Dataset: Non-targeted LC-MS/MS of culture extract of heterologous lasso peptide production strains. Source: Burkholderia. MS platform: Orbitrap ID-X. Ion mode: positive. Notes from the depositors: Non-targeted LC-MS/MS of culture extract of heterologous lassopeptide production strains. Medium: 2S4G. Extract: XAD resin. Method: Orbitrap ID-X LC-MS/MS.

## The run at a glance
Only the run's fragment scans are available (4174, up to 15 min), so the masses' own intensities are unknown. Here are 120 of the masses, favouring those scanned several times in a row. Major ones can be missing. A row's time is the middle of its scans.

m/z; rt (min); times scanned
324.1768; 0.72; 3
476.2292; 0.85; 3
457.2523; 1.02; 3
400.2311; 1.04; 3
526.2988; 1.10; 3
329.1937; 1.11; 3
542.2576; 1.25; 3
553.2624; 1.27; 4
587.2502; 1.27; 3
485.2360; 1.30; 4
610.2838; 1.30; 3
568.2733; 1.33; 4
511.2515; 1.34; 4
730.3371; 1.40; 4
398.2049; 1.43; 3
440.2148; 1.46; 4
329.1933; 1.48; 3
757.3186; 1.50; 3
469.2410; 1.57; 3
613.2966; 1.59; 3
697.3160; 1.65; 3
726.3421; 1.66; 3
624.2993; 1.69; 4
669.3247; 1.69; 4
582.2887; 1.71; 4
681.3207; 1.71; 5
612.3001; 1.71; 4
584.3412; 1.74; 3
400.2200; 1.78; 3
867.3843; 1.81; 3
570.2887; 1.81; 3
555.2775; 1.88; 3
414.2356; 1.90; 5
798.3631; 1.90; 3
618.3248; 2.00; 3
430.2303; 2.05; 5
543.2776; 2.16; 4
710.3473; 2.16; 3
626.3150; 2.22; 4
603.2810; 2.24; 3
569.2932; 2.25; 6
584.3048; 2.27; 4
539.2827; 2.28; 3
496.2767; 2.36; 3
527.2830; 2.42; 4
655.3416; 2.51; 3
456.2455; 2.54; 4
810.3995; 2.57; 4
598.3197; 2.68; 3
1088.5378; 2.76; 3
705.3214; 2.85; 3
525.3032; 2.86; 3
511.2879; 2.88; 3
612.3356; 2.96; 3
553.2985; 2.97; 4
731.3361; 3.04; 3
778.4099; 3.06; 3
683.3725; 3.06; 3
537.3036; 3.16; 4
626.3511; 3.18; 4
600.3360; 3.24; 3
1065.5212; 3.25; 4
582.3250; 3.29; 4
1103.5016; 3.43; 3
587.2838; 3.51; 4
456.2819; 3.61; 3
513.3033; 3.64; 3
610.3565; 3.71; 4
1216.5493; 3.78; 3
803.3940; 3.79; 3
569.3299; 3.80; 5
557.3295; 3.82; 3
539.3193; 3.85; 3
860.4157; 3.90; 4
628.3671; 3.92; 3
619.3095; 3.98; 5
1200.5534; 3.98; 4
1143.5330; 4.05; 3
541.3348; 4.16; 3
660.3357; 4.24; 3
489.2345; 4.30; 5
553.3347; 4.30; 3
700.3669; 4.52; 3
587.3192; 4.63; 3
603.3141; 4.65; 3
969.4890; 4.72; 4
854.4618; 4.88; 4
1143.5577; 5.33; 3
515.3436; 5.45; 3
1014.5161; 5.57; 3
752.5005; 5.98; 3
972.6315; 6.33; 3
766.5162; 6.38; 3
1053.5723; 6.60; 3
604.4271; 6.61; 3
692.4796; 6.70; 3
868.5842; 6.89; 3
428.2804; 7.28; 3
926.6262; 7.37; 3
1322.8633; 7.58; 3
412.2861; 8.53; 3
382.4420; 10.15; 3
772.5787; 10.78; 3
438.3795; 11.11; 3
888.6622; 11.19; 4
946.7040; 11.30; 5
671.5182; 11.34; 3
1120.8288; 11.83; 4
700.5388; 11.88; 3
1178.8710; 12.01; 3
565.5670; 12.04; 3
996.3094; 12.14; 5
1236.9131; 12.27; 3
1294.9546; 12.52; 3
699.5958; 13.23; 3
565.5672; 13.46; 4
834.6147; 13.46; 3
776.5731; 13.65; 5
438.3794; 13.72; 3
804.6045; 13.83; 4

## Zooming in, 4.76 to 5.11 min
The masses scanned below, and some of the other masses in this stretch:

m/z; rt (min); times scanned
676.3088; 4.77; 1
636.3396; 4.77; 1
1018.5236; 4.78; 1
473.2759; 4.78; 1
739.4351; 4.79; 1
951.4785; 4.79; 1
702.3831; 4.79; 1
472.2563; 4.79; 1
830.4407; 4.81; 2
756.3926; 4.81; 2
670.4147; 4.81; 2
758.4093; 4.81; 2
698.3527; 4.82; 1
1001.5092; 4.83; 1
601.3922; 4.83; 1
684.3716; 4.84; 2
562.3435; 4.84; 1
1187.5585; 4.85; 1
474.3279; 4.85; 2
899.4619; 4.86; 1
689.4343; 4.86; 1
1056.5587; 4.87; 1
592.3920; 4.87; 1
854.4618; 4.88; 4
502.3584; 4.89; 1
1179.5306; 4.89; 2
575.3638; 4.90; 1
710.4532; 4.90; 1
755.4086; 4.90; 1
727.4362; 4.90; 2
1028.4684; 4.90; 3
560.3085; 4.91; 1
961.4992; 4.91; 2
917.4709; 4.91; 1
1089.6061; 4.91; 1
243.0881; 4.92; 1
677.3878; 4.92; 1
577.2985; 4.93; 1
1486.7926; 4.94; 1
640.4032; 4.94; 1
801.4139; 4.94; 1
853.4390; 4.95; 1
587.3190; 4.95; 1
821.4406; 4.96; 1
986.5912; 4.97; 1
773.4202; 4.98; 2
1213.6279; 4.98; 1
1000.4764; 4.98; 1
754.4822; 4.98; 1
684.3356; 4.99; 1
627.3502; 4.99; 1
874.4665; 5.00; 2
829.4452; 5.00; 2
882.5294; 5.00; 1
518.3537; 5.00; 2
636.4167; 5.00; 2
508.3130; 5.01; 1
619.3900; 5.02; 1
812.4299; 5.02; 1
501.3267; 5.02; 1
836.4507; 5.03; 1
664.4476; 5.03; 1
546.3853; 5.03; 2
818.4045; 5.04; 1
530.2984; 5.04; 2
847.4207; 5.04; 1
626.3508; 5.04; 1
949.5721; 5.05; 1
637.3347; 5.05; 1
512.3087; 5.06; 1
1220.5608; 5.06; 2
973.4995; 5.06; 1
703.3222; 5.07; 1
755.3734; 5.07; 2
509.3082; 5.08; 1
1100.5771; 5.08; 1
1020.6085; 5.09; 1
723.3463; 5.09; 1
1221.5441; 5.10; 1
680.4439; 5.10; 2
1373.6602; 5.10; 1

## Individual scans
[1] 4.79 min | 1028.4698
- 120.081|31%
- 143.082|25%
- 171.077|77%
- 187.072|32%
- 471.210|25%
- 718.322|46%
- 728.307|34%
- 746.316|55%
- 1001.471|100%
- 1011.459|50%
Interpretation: Low-mass fragments fit 171.077 C7H11N2O3+, 143.082 C6H11N2O2+, 120.081 C8H10N+. No formula scored well. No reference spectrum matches.

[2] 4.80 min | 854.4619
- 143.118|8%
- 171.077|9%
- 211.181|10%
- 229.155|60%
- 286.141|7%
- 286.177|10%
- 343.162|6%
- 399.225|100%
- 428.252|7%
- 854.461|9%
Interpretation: C38H64N9O13+; most likely C38H63N9O13 as [M+H]+. No structure assigned. Confidence 0.76.
Fragment ions:
  143.118 C7H15N2O+
  171.077 C7H11N2O3+
  211.181 C12H23N2O+
  229.155 C11H21N2O3+
  854.461 C38H64N9O13+ (precursor)

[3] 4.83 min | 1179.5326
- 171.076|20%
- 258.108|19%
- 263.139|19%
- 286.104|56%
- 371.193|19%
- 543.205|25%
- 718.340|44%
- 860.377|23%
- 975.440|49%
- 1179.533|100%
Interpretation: Low-mass fragments fit 171.076 C7H11N2O3+. No formula scored well. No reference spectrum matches.

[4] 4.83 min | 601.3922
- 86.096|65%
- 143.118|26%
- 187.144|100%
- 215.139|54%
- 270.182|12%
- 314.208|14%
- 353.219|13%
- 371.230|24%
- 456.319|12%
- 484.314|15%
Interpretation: Tentatively CCC(C)C(NC(=O)C(N)C(C)O)C(=O)NCC(=O)NC(CC(C)C)C(=O)NC(C(=O)NC(C(=O)O)C(C)C)C(C)C or a related isomer (C28H52N6O8, [M+H]+). Confidence 0.52.
Fragment ions:
  86.096 C5H12N+
  143.118 C7H15N2O+
  187.144 C9H19N2O2+
  215.139 C10H19N2O3+
  270.182 C13H24N3O3+
  314.208 C15H28N3O4+
  371.230 C17H31N4O5+
  456.319 C22H42N5O5+
  484.314 C23H42N5O6+

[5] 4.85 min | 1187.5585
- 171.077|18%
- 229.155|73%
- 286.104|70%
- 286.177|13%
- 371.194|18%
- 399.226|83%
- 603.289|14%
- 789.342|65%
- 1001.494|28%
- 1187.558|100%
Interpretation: Best ion formula, uncertain: C53H79N12O19+. Confidence 0.59.
Fragment ions:
  171.077 C7H11N2O3+
  229.155 C11H21N2O3+
  1187.558 C53H79N12O19+ (precursor)

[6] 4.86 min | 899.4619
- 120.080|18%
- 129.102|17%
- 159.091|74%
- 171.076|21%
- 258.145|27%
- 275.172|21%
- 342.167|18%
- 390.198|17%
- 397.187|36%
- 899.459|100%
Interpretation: Low-mass fragments fit 171.076 C7H11N2O3+, 159.091 C10H11N2+, 120.080 C8H10N+. No formula scored well. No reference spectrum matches.

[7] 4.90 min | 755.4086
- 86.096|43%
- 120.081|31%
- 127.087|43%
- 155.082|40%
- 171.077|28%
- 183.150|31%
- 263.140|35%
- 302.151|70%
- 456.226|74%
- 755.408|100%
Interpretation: Best ion formula, uncertain: C37H55N8O9+. Another ion of the same compound would help confirm this. Confidence 0.76.
Fragment ions:
  86.096 C5H12N+
  120.081 C8H10N+
  171.077 C7H11N2O3+
  183.150 C10H19N2O+
  263.140 C14H19N2O3+
  755.408 C37H55N8O9+ (precursor)

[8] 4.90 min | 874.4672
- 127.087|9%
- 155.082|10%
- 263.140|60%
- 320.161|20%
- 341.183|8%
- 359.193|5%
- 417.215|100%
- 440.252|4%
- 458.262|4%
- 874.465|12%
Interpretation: Best ion formula, uncertain: C39H65N9NaO12+. Another ion of the same compound would help confirm this. Confidence 0.64.
Fragment ions:
  263.140 C14H19N2O3+
  874.465 C39H65N9NaO12+ (precursor)

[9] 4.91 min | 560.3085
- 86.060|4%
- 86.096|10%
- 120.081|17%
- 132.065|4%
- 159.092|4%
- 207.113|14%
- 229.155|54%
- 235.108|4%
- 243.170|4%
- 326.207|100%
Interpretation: Best ion formula, uncertain: C28H42N5O7+. Confidence 0.61.
Fragment ions:
  86.060 C4H8NO+
  86.096 C5H12N+
  120.081 C8H10N+
  207.113 C11H15N2O2+
  229.155 C11H21N2O3+
  326.207 C16H28N3O4+

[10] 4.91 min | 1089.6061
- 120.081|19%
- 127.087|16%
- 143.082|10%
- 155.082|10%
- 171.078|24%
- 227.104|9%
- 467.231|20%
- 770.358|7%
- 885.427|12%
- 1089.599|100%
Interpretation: Low-mass fragments fit 143.082 C6H11N2O2+, 120.081 C8H10N+. No formula scored well. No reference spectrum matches.

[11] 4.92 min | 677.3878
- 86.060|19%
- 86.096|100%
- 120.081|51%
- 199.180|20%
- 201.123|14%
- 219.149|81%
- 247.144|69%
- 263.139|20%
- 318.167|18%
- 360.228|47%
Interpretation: C33H53N6O9+; most likely C33H52N6O9 as [M+H]+. No structure assigned. Confidence 0.75.
Fragment ions:
  86.060 C4H8NO+
  86.096 C5H12N+
  120.081 C8H10N+
  199.180 C11H23N2O+
  201.123 C9H17N2O3+
  219.149 C13H19N2O+
  247.144 C14H19N2O2+
  263.139 C14H19N2O3+
  318.167 C13H24N3O6+
  360.228 C20H30N3O3+

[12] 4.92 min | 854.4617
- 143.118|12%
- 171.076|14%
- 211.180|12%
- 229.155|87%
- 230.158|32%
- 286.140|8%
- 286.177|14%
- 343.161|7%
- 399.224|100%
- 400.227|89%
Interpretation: C38H64N9O13+; most likely C38H63N9O13 as [M+H]+. No structure assigned. Confidence 0.72.
Fragment ions:
  143.118 C7H15N2O+
  171.076 C7H11N2O3+
  211.180 C12H23N2O+
  229.155 C11H21N2O3+

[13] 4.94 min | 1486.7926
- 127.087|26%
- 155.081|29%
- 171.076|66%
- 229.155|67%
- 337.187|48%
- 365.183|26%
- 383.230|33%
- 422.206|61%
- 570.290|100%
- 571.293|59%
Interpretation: Low-mass fragments fit 171.076 C7H11N2O3+. No formula scored well. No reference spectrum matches.

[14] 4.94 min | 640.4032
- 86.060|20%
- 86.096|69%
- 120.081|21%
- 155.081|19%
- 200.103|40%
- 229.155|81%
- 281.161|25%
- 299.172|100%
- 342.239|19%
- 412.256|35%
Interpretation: Low-mass fragments fit 120.081 C8H10N+, 86.096 C5H12N+, 86.060 C4H8NO+. No formula scored well. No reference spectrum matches.

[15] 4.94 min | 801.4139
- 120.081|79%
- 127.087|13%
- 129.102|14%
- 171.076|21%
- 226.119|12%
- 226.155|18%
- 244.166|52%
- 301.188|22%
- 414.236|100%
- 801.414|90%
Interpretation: Low-mass fragments fit 171.076 C7H11N2O3+, 129.102 C6H13N2O+, 120.081 C8H10N+. No formula scored well. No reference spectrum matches.

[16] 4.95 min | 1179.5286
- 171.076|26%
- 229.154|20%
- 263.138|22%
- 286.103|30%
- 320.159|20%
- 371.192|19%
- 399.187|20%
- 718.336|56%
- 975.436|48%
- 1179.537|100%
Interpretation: Low-mass fragments fit 171.076 C7H11N2O3+. No formula scored well. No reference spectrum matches.

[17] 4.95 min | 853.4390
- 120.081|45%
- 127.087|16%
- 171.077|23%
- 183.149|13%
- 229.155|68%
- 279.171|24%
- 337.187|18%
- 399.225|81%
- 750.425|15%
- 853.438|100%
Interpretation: Low-mass fragments fit 171.077 C7H11N2O3+, 120.081 C8H10N+. No formula scored well. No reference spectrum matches.

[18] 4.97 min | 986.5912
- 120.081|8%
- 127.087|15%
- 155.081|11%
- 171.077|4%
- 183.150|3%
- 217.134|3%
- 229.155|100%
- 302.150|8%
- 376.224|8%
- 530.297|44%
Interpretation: Low-mass fragments fit 120.081 C8H10N+. No formula scored well. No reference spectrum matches.

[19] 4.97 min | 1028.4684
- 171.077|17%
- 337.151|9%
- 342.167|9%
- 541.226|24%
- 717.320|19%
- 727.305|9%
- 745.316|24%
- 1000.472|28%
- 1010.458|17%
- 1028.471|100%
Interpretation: Precursor loses H2O to 1010.458, CO to 1000.472. Low-mass fragments fit 171.077 C7H11N2O3+. No formula scored well. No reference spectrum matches.

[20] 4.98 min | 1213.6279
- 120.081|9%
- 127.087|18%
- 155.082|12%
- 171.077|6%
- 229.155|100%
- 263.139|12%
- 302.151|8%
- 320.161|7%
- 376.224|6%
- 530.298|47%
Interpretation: Low-mass fragments fit 171.077 C7H11N2O3+, 120.081 C8H10N+. No formula scored well. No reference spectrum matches.

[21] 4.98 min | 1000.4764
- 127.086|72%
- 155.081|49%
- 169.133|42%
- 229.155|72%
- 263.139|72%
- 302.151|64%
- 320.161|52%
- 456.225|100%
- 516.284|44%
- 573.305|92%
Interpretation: Low-mass fragments fit 169.133 C9H17N2O+. No formula scored well. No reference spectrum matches.

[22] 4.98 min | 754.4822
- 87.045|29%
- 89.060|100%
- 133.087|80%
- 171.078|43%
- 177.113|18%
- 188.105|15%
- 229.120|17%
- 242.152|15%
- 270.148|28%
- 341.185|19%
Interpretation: C33H72NO17+; most likely C33H68O17 as [M+NH4]+. No structure assigned. This scan alone may not settle the call. Confidence 0.73.
Fragment ions:
  87.045 C4H7O2+
  89.060 C4H9O2+
  133.087 C6H13O3+
Chance of each structure for C33H68O17 [M+NH4]+:
  COCCOCCOCCOCCOCCOCCOCCOCCOCCOCCOCCOCCOCCOCCOCCOCCO 0.23
  OCCCOCCOCCOCCOCCOCCOCCOCCOCCOCCOCCOCCOCCOCCOCCOCCO 0.03
  not listed 0.74

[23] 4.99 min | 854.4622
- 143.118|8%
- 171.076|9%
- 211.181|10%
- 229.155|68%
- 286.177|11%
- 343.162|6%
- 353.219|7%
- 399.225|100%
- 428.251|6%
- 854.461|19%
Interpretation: Best ion formula, uncertain: C38H64N9O13+. Confidence 0.81.
Fragment ions:
  143.118 C7H15N2O+
  171.076 C7H11N2O3+
  211.181 C12H23N2O+
  229.155 C11H21N2O3+
  854.461 C38H64N9O13+ (precursor)

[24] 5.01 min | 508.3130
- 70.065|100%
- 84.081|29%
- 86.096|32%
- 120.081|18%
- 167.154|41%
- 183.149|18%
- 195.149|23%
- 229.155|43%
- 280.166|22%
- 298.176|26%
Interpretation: Best ion formula, uncertain: C25H42N5O6+. Confidence 0.60.
Fragment ions:
  70.065 C4H8N+
  84.081 C5H10N+
  86.096 C5H12N+
  120.081 C8H10N+
  167.154 C10H19N2+
  183.149 C10H19N2O+
  195.149 C11H19N2O+
  229.155 C11H21N2O3+
  280.166 C14H22N3O3+
  298.176 C14H24N3O4+

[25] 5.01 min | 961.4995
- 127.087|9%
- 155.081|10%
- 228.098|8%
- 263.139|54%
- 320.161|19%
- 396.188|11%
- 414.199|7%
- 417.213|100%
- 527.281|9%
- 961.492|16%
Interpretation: No formula scored well. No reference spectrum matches.

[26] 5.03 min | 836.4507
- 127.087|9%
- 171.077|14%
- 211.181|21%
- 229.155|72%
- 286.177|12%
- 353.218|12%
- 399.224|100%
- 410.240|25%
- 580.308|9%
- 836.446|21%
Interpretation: Best ion formula, uncertain: C38H62N9O12+. Another ion of the same compound would help confirm this. Confidence 0.73.
Fragment ions:
  171.077 C7H11N2O3+
  211.181 C12H23N2O+
  229.155 C11H21N2O3+
  836.446 C38H62N9O12+ (precursor)

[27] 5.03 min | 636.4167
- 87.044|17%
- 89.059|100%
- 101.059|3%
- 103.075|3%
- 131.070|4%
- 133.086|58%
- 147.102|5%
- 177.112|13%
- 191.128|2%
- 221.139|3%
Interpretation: C28H62NO14+; most likely C28H58O14 as [M+NH4]+. No structure assigned. Confidence 0.86. Likely class: Organooxygen compounds. This scan alone may not settle the call.
Fragment ions:
  87.044 C4H7O2+
  89.059 C4H9O2+
  131.070 C6H11O3+
  133.086 C6H13O3+
  147.102 C7H15O3+
  177.112 C8H17O4+
Chance of each structure for C28H58O14 [M+NH4]+:
  CCOCCOCCOCCOCCOCCOCCOCCOCCOCCOCCOCCOCCOCCO 0.16
  OCCOCCOCCOCCOCCOCCOCCCCOCCOCCOCCOCCOCCOCCO (in silico) 0.11
  not listed 0.73

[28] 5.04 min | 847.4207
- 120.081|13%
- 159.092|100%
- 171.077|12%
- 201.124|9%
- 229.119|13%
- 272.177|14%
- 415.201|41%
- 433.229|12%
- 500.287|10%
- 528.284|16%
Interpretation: Low-mass fragments fit 171.077 C7H11N2O3+, 159.092 C10H11N2+, 120.081 C8H10N+. No formula scored well. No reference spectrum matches.

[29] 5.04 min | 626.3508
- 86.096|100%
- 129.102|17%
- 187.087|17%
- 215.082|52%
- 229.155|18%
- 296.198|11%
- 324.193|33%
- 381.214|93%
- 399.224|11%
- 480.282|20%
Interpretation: C28H48N7O9+; most likely C28H47N7O9 as [M+H]+. No structure assigned. Confidence 0.81.
Fragment ions:
  86.096 C5H12N+
  129.102 C6H13N2O+
  187.087 C11H11N2O+
  215.082 C12H11N2O2+
  229.155 C11H21N2O3+
  296.198 C15H26N3O3+
  381.214 C18H29N4O5+
  399.224 C18H31N4O6+
  480.282 C23H38N5O6+

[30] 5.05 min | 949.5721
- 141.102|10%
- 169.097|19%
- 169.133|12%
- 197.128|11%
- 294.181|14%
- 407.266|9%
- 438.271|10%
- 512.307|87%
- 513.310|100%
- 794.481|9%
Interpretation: C50H77N8O10+; most likely C25H38N4O5 as [2M+H]+. No structure assigned. Another ion of the same compound would help confirm this. Confidence 0.75.
Fragment ions:
  141.102 C7H13N2O+
  169.097 C8H13N2O2+
  169.133 C9H17N2O+
  197.128 C10H17N2O2+
  294.181 C15H24N3O3+

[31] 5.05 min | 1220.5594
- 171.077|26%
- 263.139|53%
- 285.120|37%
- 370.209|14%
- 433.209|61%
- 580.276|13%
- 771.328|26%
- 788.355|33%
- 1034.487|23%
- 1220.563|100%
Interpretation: Low-mass fragments fit 171.077 C7H11N2O3+. No formula scored well. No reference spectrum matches.

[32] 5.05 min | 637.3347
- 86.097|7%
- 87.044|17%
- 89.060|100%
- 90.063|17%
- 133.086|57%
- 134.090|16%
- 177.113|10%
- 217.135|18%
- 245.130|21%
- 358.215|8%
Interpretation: Low-mass fragments fit 133.086 C6H13O3+, 89.060 C4H9O2+, 87.044 C4H7O2+, 86.097 C5H12N+. No formula scored well. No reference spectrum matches.

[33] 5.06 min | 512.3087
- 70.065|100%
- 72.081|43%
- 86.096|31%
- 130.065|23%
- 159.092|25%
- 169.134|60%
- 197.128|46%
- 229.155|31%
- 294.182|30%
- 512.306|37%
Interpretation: Best ion formula, uncertain: C24H42N5O7+. Confidence 0.78.
Fragment ions:
  70.065 C4H8N+
  72.081 C4H10N+
  86.096 C5H12N+
  130.065 C9H8N+
  159.092 C10H11N2+
  169.134 C9H17N2O+
  197.128 C10H17N2O2+
  229.155 C11H21N2O3+
  294.182 C15H24N3O3+
  512.306 C24H42N5O7+ (precursor)

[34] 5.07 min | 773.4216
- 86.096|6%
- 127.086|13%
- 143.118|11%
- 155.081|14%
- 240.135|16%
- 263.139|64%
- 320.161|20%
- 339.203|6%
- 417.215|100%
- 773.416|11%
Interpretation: C37H57N8O10+; most likely C37H56N8O10 as [M+H]+. No structure assigned. Confidence 0.83. Likely class: Carboxylic acids and derivatives.
Fragment ions:
  86.096 C5H12N+
  143.118 C7H15N2O+
  240.135 C11H18N3O3+
  263.139 C14H19N2O3+
  773.416 C37H57N8O10+ (precursor)

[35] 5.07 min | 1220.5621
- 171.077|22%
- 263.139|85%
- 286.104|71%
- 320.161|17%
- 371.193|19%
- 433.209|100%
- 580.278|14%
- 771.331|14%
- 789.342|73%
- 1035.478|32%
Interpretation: Low-mass fragments fit 171.077 C7H11N2O3+. No formula scored well. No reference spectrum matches.

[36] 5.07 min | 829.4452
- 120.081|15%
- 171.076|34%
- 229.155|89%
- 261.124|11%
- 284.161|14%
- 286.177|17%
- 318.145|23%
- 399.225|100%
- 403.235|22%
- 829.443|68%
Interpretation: C40H61N8O11+; most likely C40H60N8O11 as [M+H]+. No structure assigned. This scan alone may not settle the call. Confidence 0.71.
Fragment ions:
  120.081 C8H10N+
  171.076 C7H11N2O3+
  229.155 C11H21N2O3+
  261.124 C14H17N2O3+
  829.443 C40H61N8O11+ (precursor)

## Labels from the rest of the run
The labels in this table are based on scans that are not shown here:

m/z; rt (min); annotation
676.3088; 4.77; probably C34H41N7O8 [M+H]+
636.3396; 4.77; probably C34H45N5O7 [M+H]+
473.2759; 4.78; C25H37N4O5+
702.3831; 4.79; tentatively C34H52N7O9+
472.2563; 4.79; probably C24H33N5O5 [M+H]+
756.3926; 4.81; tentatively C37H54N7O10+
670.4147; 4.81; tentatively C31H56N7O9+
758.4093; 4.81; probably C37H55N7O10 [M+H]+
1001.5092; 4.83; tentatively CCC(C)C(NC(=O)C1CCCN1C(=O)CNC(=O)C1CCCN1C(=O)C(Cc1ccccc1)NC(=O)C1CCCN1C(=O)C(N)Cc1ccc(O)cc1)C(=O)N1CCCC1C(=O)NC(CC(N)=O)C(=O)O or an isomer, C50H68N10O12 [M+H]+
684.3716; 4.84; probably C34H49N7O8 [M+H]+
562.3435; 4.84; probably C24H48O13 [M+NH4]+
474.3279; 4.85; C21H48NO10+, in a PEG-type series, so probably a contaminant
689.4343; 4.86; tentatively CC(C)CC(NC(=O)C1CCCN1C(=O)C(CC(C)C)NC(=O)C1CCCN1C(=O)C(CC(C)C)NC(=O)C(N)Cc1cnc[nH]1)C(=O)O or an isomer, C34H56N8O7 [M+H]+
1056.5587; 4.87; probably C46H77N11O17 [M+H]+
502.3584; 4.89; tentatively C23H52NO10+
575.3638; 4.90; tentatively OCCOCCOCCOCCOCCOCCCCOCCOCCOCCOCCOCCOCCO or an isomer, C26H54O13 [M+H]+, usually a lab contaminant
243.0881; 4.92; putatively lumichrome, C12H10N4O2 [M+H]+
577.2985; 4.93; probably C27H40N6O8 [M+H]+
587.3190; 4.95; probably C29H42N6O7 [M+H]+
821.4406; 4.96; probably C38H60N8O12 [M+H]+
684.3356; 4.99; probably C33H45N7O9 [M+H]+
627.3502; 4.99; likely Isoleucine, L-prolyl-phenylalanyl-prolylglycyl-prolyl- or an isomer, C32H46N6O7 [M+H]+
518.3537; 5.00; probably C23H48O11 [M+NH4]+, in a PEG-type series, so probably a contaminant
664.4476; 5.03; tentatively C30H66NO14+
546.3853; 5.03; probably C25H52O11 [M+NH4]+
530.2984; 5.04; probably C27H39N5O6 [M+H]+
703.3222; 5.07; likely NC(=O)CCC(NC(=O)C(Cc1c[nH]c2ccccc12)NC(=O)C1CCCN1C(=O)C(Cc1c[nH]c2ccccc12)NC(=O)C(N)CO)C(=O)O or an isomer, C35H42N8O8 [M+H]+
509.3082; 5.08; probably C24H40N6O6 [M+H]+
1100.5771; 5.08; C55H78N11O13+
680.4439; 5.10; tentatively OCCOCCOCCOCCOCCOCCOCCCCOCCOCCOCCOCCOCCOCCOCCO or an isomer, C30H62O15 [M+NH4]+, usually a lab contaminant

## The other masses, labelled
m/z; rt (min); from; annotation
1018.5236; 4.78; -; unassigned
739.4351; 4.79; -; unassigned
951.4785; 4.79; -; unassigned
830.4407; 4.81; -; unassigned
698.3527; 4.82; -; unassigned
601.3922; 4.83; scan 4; tentatively CCC(C)C(NC(=O)C(N)C(C)O)C(=O)NCC(=O)NC(CC(C)C)C(=O)NC(C(=O)NC(C(=O)O)C(C)C)C(C)C or an isomer, C28H52N6O8 [M+H]+
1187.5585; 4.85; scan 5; tentatively C53H79N12O19+
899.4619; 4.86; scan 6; unassigned
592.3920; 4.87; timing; probably [M+NH4]+ of the molecule that gives 575.3638 (tentatively OCCOCCOCCOCCOCCOCCCCOCCOCCOCCOCCOCCOCCO or an isomer), usually a lab contaminant
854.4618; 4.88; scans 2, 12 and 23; probably C38H63N9O13 [M+H]+
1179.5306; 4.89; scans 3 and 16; unassigned
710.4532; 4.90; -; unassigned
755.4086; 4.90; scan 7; tentatively C37H55N8O9+
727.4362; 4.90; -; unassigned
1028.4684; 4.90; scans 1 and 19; unassigned
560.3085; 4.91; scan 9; tentatively C28H42N5O7+
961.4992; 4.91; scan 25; unassigned
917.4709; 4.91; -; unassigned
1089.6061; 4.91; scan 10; unassigned
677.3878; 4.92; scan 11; probably C33H52N6O9 [M+H]+
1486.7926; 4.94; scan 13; unassigned
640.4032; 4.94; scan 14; unassigned
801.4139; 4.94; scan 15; unassigned
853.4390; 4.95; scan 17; unassigned
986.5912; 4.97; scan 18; unassigned
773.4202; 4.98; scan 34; probably C37H56N8O10 [M+H]+
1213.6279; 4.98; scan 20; unassigned
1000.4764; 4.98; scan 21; unassigned
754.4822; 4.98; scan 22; probably C33H68O17 [M+NH4]+
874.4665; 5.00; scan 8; tentatively C39H65N9NaO12+
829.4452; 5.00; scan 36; probably C40H60N8O11 [M+H]+
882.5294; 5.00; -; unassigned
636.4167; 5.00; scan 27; probably C28H58O14 [M+NH4]+, in a PEG-type series, so probably a contaminant
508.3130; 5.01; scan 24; tentatively C25H42N5O6+
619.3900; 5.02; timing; probably [M+H]+ of the molecule that gives 636.4167 (C28H58O14), in a PEG-type series, so probably a contaminant
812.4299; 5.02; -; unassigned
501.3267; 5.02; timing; probably [M+H]+ of the molecule that gives 518.3537 (C23H48O11), in a PEG-type series, so probably a contaminant
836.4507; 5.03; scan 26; tentatively C38H62N9O12+
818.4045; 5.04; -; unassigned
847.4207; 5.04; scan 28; unassigned
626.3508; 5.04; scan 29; probably C28H47N7O9 [M+H]+
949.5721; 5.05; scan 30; probably C25H38N4O5 [2M+H]+
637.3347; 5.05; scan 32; unassigned
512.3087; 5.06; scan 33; tentatively C24H42N5O7+
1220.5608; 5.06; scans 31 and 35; unassigned
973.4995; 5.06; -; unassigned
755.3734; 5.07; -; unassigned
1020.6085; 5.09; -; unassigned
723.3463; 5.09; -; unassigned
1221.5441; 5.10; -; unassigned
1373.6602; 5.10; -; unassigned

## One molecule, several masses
- At 4.90 min, 2 masses probably come from one molecule, tentatively OCCOCCOCCOCCOCCOCCCCOCCOCCOCCOCCOCCOCCO or an isomer (C26H54O13), usually a lab contaminant: 575.3638 [M+H]+ and 592.3920 [M+NH4]+.
- At 5.00 min, 2 masses probably come from one molecule, C23H48O11, in a PEG-type series, so probably a contaminant: 518.3537 [M+NH4]+ and 501.3267 [M+H]+.
- At 5.00 min, 2 masses probably come from one molecule, C28H58O14, in a PEG-type series, so probably a contaminant: 636.4167 [M+NH4]+ and 619.3900 [M+H]+.